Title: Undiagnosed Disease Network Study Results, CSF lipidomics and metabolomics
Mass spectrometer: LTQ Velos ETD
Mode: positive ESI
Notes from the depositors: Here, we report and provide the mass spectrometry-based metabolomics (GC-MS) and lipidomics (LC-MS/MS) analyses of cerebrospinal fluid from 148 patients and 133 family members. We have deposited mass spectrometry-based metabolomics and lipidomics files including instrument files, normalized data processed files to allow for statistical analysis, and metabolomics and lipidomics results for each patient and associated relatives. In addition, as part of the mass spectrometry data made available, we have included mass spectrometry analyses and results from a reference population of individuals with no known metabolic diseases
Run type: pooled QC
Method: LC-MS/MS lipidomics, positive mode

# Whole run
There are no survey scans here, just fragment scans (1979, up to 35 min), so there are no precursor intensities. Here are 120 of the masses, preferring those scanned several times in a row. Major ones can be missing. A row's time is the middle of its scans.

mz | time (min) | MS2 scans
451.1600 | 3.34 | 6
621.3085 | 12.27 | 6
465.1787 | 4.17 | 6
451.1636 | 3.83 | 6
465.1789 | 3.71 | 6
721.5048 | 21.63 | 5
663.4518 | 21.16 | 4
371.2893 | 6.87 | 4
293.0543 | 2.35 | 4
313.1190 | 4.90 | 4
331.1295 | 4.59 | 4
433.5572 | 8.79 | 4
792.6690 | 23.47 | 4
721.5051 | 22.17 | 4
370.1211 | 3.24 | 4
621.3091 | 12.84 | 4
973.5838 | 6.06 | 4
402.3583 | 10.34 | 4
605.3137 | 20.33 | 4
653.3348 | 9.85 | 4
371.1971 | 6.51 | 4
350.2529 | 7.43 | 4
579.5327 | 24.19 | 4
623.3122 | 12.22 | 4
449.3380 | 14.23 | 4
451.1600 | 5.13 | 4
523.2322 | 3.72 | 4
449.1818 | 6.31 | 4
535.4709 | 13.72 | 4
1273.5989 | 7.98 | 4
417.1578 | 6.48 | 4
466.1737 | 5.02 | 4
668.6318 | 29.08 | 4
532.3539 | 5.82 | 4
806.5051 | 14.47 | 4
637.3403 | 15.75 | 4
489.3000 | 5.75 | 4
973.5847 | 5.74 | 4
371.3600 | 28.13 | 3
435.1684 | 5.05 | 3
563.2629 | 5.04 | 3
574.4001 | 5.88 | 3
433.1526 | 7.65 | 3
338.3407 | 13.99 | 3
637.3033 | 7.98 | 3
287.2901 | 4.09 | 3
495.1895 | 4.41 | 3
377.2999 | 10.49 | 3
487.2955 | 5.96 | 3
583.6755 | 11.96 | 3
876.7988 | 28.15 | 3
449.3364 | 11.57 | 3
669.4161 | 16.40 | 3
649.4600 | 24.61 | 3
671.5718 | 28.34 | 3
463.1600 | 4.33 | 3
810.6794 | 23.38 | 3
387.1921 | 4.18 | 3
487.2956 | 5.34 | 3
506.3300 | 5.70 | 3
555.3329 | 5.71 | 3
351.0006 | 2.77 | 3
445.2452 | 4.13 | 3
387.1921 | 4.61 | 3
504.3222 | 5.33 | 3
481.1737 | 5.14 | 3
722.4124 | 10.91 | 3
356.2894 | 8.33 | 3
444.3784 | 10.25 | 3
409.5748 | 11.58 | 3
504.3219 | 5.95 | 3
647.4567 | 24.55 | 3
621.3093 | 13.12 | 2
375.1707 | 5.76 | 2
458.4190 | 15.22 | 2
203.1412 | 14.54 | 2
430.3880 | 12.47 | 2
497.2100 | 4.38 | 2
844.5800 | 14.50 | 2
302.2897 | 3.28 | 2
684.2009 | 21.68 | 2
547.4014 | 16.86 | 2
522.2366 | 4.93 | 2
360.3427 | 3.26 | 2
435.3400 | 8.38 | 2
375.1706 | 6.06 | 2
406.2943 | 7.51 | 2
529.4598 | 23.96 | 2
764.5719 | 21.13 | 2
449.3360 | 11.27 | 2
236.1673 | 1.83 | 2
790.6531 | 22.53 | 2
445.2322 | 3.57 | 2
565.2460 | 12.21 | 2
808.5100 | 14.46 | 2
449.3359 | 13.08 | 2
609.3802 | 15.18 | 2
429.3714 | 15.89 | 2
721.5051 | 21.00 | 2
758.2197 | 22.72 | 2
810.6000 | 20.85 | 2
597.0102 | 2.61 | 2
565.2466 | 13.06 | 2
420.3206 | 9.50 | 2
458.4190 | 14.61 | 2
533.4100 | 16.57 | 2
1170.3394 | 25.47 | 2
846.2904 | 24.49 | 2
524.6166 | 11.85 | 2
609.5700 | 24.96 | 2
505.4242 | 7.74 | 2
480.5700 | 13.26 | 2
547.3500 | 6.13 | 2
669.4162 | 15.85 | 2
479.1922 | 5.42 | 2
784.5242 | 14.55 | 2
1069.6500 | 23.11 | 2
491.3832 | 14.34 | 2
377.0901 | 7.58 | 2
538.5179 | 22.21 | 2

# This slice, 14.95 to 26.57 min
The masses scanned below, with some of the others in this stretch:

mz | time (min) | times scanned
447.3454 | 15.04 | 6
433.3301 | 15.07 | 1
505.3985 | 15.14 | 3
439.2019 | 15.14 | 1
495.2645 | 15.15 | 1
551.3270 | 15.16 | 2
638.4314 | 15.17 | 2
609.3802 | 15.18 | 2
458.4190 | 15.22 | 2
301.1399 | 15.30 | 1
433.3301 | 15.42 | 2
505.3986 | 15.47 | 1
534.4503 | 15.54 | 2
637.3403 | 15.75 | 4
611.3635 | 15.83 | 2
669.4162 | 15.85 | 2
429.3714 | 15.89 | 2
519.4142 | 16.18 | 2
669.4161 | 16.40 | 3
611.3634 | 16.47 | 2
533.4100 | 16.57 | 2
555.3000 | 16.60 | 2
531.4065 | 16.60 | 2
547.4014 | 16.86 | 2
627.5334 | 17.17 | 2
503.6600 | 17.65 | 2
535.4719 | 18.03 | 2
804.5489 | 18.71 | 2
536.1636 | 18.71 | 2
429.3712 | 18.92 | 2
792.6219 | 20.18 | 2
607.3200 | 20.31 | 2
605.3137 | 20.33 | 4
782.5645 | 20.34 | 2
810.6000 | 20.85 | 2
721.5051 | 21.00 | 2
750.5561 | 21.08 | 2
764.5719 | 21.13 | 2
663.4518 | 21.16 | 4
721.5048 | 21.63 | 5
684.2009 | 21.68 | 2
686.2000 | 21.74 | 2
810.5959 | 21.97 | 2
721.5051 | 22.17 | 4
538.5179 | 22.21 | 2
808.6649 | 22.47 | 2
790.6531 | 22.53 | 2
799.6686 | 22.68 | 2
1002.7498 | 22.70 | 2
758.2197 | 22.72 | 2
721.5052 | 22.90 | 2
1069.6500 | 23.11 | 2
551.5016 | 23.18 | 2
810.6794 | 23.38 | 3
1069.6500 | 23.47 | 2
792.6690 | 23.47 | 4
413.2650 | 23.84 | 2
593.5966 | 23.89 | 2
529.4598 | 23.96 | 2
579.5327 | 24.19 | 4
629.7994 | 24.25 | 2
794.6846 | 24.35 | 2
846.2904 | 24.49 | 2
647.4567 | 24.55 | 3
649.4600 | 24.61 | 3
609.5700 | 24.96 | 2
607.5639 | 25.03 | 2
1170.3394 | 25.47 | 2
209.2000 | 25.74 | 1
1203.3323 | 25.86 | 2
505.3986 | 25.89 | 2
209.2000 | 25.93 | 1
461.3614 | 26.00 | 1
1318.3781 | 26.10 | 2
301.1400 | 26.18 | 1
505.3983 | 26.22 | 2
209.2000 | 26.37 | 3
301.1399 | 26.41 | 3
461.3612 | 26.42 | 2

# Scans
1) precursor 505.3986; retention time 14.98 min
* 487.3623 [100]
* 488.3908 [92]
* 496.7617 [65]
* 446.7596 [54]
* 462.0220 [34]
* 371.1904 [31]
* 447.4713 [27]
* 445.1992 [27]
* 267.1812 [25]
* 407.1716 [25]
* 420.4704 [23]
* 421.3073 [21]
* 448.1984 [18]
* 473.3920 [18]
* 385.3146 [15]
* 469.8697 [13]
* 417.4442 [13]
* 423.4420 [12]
Best ion formula, uncertain: C30H53N2O4+. A better scan would help confirm this. Much of the strong signal is not assigned to this ion.

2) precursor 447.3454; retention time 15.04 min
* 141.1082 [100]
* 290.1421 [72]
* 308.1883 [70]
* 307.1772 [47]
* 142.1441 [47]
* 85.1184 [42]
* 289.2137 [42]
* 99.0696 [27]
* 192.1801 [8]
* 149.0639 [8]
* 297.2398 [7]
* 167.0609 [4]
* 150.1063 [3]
Best ion formula, uncertain: C28H47O4+. A better scan would help confirm this. Much of the strong signal is not assigned to this ion.

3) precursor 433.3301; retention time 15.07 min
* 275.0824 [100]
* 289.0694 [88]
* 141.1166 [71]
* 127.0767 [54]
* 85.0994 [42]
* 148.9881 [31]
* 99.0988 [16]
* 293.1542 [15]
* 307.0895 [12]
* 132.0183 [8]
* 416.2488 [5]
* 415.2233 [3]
Best ion formula, uncertain: C27H45O4+. A better scan would help confirm this. Much of the strong signal is not assigned to this ion.

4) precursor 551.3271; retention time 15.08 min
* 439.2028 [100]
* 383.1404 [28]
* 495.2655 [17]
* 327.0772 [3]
Tentatively bis(2,4-ditert-butylphenyl) phenyl phosphate, CC(C)(C)c1ccc(OP(=O)(Oc2ccccc2)Oc2ccc(C(C)(C)C)cc2C(C)(C)C)c(C(C)(C)C)c1 (C34H47O4P, [M+H]+). Likely class: Organic phosphoric acids and derivatives.
Candidates for C34H47O4P [M+H]+, with the chance of each:
- 55% bis(2,4-ditert-butylphenyl) phenyl phosphate, CC(C)(C)c1ccc(OP(=O)(Oc2ccccc2)Oc2ccc(C(C)(C)C)cc2C(C)(C)C)c(C(C)(C)C)c1
- 45% not listed
Peak assignments:
- 383.1404: C22H24O4P+
- 439.2028: C26H32O4P+
- 495.2655: C30H40O4P+ (loss of C4H8)

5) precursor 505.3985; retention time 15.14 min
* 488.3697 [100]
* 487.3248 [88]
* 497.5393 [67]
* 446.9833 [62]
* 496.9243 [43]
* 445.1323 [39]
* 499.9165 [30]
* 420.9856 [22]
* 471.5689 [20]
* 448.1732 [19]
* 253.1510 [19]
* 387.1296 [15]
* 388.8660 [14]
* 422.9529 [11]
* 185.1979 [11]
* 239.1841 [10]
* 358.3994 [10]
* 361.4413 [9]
Best ion formula, uncertain: C30H53N2O4+. A better scan would help confirm this. Much of the strong signal is not assigned to this ion.

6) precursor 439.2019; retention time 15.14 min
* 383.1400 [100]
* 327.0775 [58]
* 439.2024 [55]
C26H32O4P+; most likely C26H31O4P as [M+H]+. No structure assigned.
Peak assignments:
- 327.0775: C18H16O4P+
- 383.1400: C22H24O4P+ (loss of C4H8)
- 439.2024: C26H32O4P+ (precursor)

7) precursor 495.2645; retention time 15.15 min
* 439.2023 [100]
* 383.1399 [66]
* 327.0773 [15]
Tentatively tris(4-tert-butylphenyl) phosphate, CC(C)(C)c1ccc(OP(=O)(Oc2ccc(C(C)(C)C)cc2)Oc2ccc(C(C)(C)C)cc2)cc1 (C30H39O4P, [M+H]+). Likely class: Organic phosphoric acids and derivatives.
Candidates for C30H39O4P [M+H]+, with the chance of each:
- 53% tris(4-tert-butylphenyl) phosphate, CC(C)(C)c1ccc(OP(=O)(Oc2ccc(C(C)(C)C)cc2)Oc2ccc(C(C)(C)C)cc2)cc1
- 9% Tris(tert-butylphenyl) phosphate, CC(C)(C)c1ccccc1OP(=O)(Oc1ccccc1C(C)(C)C)Oc1ccccc1C(C)(C)C
- 6% tris[4-(2-methylpropyl)phenyl] phosphate, CC(C)Cc1ccc(OP(=O)(Oc2ccc(CC(C)C)cc2)Oc2ccc(CC(C)C)cc2)cc1
- 32% not listed
Peak assignments:
- 327.0773: C18H16O4P+
- 383.1399: C22H24O4P+
- 439.2023: C26H32O4P+ (loss of C4H8)

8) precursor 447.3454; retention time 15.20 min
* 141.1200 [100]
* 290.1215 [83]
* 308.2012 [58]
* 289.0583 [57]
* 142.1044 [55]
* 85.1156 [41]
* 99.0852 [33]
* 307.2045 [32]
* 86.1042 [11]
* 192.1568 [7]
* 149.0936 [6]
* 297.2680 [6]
The ion is C28H47O4+. A better scan would help confirm this. Much of the strong signal is not assigned to this ion.

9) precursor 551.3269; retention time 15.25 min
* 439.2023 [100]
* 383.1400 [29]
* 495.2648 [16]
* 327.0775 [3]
Tentatively bis(2,4-ditert-butylphenyl) phenyl phosphate, CC(C)(C)c1ccc(OP(=O)(Oc2ccccc2)Oc2ccc(C(C)(C)C)cc2C(C)(C)C)c(C(C)(C)C)c1 (C34H47O4P, [M+H]+).
Candidates for C34H47O4P [M+H]+, with the chance of each:
- 55% bis(2,4-ditert-butylphenyl) phenyl phosphate, CC(C)(C)c1ccc(OP(=O)(Oc2ccccc2)Oc2ccc(C(C)(C)C)cc2C(C)(C)C)c(C(C)(C)C)c1
- 45% not listed
Peak assignments:
- 383.1400: C22H24O4P+
- 439.2023: C26H32O4P+
- 495.2648: C30H40O4P+ (loss of C4H8)

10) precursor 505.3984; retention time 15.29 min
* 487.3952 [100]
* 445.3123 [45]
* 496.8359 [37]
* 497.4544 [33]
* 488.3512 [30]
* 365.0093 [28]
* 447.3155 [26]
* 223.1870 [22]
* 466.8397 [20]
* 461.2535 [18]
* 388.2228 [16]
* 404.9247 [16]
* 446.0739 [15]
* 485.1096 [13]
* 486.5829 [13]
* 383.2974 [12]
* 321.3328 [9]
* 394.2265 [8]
Best ion formula, uncertain: C30H53N2O4+. A better scan would help confirm this. Much of the strong signal is not assigned to this ion.

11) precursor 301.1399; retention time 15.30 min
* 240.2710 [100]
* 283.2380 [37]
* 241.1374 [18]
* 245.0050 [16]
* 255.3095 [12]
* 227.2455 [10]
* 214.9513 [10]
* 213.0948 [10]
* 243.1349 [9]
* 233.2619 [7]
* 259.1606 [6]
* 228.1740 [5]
The ion is C16H22NaO4+. Another ion of the same compound would help confirm this.

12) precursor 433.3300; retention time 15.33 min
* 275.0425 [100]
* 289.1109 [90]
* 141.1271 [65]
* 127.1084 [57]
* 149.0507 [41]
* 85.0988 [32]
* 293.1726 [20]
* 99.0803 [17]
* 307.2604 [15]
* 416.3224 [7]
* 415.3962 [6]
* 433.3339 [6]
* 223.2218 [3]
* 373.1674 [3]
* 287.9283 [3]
Best ion formula, uncertain: C27H45O4+. A better scan would help confirm this. Much of the strong signal is not assigned to this ion.

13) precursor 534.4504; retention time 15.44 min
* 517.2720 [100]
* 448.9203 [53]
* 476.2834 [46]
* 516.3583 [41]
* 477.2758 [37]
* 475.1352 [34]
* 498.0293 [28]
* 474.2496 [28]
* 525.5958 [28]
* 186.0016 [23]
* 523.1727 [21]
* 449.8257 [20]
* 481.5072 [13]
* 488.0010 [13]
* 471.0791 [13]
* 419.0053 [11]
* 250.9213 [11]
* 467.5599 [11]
Best ion formula, uncertain: C33H60NO4+. A better scan would help confirm this. Much of the strong signal is not assigned to this ion.

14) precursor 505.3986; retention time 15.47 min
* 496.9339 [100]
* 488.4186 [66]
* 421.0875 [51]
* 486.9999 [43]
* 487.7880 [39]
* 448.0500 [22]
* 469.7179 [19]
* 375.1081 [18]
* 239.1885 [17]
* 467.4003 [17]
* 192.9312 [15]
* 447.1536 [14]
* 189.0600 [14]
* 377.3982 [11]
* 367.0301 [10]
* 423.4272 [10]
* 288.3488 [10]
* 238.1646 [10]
Best ion formula, uncertain: C30H53N2O4+. A better scan would help confirm this. Much of the strong signal is not assigned to this ion.

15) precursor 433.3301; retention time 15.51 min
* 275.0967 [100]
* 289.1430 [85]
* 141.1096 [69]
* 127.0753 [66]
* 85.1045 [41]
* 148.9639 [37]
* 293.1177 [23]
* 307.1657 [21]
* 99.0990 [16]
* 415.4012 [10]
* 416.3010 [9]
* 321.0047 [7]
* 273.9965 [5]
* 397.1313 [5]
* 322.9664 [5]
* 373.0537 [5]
Best ion formula, uncertain: C27H45O4+. A better scan would help confirm this. Much of the strong signal is not assigned to this ion.

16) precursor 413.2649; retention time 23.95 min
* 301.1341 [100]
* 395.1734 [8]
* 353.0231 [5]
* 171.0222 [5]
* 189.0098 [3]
Tentatively Dioctyl Phthalate, CCCCCCCCOC(=O)c1ccccc1C(=O)OCCCCCCCC or a related isomer (C24H38O4, [M+Na]+).

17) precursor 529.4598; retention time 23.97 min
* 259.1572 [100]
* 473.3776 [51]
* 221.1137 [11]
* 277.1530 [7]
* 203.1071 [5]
The ion is C35H61O3+. A better scan would help confirm this. Much of the strong signal is not assigned to this ion.

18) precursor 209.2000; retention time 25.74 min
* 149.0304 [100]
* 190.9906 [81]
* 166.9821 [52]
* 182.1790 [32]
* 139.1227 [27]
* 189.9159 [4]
The ion is C13H25N2+. A better scan would help confirm this. Much of the strong signal is not assigned to this ion.

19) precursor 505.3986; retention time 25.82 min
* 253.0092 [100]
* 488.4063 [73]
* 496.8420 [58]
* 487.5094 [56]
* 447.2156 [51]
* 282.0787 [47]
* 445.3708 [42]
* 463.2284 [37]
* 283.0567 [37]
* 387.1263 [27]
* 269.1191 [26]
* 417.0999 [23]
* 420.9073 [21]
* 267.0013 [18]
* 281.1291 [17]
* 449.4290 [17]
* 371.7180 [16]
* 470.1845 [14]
Best ion formula, uncertain: C30H53N2O4+. A better scan would help confirm this. Much of the strong signal is not assigned to this ion.

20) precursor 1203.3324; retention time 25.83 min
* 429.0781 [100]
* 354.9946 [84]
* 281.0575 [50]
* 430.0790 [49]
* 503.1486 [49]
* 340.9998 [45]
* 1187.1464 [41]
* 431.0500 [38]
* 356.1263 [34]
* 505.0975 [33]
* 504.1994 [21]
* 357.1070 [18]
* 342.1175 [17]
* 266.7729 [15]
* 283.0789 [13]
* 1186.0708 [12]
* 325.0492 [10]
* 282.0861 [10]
Reads as siloxane background ion. A better scan would help confirm this.

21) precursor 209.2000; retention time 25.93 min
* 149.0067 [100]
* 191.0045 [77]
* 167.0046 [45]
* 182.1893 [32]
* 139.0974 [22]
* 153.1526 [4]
Best ion formula, uncertain: C13H25N2+. A better scan would help confirm this. Much of the strong signal is not assigned to this ion.

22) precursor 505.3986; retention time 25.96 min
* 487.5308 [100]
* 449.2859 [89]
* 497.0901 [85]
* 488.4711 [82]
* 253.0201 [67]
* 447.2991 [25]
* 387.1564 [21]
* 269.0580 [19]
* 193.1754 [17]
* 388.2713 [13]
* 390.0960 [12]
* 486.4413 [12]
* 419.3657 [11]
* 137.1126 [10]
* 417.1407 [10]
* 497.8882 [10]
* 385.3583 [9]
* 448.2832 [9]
Best ion formula, uncertain: C30H53N2O4+. A better scan would help confirm this. Much of the strong signal is not assigned to this ion.

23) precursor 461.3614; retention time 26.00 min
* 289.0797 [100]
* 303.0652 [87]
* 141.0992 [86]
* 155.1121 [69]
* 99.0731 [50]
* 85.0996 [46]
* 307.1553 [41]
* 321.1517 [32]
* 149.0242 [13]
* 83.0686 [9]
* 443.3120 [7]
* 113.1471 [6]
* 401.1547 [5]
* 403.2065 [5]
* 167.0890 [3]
The ion is C29H49O4+. A better scan would help confirm this. Much of the strong signal is not assigned to this ion.

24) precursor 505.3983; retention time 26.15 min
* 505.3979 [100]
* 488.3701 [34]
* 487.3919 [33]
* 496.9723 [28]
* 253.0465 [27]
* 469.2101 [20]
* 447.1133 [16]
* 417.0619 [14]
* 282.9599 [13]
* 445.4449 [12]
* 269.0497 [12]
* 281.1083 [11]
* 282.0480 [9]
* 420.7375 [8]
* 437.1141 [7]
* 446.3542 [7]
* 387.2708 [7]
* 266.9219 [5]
Best ion formula, uncertain: C30H53N2O4+.

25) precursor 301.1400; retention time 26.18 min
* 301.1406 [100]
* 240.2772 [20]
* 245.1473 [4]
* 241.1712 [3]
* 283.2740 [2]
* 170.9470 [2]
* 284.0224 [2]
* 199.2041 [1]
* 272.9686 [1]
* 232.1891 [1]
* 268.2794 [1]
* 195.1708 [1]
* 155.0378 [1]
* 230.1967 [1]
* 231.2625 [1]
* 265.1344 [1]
The ion is C16H22NaO4+. Another ion of the same compound would help confirm this.

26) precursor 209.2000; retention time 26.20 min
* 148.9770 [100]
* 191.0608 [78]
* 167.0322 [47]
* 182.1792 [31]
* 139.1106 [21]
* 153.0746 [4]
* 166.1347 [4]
The ion is C13H25N2+. A better scan would help confirm this. Much of the strong signal is not assigned to this ion.

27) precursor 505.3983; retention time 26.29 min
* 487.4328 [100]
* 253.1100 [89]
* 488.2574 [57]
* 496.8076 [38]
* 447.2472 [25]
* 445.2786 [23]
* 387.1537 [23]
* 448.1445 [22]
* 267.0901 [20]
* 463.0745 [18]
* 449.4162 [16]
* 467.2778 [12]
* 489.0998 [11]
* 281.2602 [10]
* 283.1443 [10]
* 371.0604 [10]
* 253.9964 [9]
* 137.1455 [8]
Best ion formula, uncertain: C30H53N2O4+. A better scan would help confirm this.

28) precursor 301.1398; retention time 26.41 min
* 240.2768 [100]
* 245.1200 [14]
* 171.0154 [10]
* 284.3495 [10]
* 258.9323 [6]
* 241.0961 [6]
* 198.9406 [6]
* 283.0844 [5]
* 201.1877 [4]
Best ion formula, uncertain: C16H22NaO4+.

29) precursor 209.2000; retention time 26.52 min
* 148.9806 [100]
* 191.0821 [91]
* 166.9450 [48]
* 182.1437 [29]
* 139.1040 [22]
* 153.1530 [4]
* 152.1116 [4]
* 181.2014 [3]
Best ion formula, uncertain: C13H25N2+. A better scan would help confirm this. Much of the strong signal is not assigned to this ion.

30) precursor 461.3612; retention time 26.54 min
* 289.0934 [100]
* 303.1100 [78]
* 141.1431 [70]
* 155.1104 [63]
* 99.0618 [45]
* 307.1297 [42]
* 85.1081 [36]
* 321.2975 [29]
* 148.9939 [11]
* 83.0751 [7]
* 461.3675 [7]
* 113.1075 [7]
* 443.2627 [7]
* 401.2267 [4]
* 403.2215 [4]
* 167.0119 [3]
Best ion formula, uncertain: C29H49O4+. A better scan would help confirm this. Much of the strong signal is not assigned to this ion.

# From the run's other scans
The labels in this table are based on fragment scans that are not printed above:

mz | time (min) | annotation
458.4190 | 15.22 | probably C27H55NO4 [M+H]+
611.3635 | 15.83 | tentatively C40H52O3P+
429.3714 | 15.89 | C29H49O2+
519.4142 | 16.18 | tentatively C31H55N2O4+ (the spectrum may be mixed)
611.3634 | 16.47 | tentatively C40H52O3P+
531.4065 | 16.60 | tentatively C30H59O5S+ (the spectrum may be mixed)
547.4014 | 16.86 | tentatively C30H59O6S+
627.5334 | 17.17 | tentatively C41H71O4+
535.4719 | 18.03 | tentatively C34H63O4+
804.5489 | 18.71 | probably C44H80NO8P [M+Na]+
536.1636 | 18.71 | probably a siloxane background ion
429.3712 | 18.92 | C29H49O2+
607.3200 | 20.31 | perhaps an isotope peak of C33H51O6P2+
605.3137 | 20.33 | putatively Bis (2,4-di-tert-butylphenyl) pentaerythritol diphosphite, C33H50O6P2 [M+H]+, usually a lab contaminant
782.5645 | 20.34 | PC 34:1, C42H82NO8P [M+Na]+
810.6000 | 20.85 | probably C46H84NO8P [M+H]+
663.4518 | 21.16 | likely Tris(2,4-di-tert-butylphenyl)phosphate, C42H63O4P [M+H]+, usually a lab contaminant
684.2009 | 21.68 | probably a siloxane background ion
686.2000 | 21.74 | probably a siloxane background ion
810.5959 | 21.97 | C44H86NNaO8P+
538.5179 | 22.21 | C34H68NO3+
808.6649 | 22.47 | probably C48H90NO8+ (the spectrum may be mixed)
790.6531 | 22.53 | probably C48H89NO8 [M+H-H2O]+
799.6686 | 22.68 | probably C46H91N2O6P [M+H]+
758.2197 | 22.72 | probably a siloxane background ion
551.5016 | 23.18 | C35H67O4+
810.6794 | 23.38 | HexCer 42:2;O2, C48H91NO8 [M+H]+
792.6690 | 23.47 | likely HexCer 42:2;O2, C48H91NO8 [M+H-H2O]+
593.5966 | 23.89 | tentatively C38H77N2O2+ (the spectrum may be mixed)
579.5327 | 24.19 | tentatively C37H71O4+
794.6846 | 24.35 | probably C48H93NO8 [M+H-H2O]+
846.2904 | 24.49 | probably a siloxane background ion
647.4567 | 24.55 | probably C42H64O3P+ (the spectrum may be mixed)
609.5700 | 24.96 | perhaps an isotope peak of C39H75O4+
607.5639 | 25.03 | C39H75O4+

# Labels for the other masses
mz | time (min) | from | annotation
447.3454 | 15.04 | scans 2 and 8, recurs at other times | tentatively C28H47O4+ (the spectrum may be mixed) (perhaps background, or a peak's tail)
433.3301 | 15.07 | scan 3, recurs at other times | tentatively C27H45O4+ (the spectrum may be mixed) (perhaps background, or a peak's tail)
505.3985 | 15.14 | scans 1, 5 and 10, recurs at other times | tentatively C30H53N2O4+ (the spectrum may be mixed) (perhaps background, or a peak's tail)
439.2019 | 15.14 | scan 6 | probably C26H31O4P [M+H]+
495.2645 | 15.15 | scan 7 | tentatively tris(4-tert-butylphenyl) phosphate, C30H39O4P [M+H]+, usually a lab contaminant
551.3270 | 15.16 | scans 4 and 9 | tentatively bis(2,4-ditert-butylphenyl) phenyl phosphate, C34H47O4P [M+H]+, usually a lab contaminant
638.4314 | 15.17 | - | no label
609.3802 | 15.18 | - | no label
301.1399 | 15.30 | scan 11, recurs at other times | probably C16H22NaO4+ (perhaps background, or a peak's tail)
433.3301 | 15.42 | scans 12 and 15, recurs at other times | tentatively C27H45O4+ (the spectrum may be mixed) (perhaps background, or a peak's tail)
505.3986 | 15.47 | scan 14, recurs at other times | tentatively C30H53N2O4+ (the spectrum may be mixed) (perhaps background, or a peak's tail)
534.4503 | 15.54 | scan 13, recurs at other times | tentatively C33H60NO4+ (the spectrum may be mixed) (perhaps background, or a peak's tail)
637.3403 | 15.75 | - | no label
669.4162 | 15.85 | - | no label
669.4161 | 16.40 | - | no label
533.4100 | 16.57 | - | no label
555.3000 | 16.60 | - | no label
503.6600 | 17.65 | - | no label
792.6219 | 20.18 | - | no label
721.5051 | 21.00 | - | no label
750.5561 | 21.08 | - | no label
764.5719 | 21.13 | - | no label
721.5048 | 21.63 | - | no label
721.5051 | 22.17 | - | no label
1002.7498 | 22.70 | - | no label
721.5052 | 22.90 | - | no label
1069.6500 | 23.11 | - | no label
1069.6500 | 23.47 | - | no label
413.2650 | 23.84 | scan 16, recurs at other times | tentatively Dioctyl Phthalate or an isomer, C24H38O4 [M+Na]+, usually a lab contaminant (perhaps background, or a peak's tail)
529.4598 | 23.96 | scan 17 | probably C35H61O3+ (the spectrum may be mixed)
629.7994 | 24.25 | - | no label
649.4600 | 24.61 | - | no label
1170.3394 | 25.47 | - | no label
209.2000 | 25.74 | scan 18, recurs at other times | probably C13H25N2+ (the spectrum may be mixed) (perhaps background, or a peak's tail)
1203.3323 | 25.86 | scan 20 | probably a siloxane background ion
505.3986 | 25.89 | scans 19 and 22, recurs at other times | tentatively C30H53N2O4+ (the spectrum may be mixed) (perhaps background, or a peak's tail)
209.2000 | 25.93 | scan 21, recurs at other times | tentatively C13H25N2+ (the spectrum may be mixed) (perhaps background, or a peak's tail)
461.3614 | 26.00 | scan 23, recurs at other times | probably C29H49O4+ (the spectrum may be mixed) (perhaps background, or a peak's tail)
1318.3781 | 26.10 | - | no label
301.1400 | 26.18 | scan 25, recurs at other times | probably C16H22NaO4+ (perhaps background, or a peak's tail)
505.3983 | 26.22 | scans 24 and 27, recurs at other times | tentatively C30H53N2O4+ (perhaps background, or a peak's tail)
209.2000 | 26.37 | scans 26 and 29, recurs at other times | probably C13H25N2+ (the spectrum may be mixed) (perhaps background, or a peak's tail)
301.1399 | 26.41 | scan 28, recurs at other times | tentatively C16H22NaO4+ (perhaps background, or a peak's tail)
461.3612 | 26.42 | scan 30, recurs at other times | tentatively C29H49O4+ (the spectrum may be mixed) (perhaps background, or a peak's tail)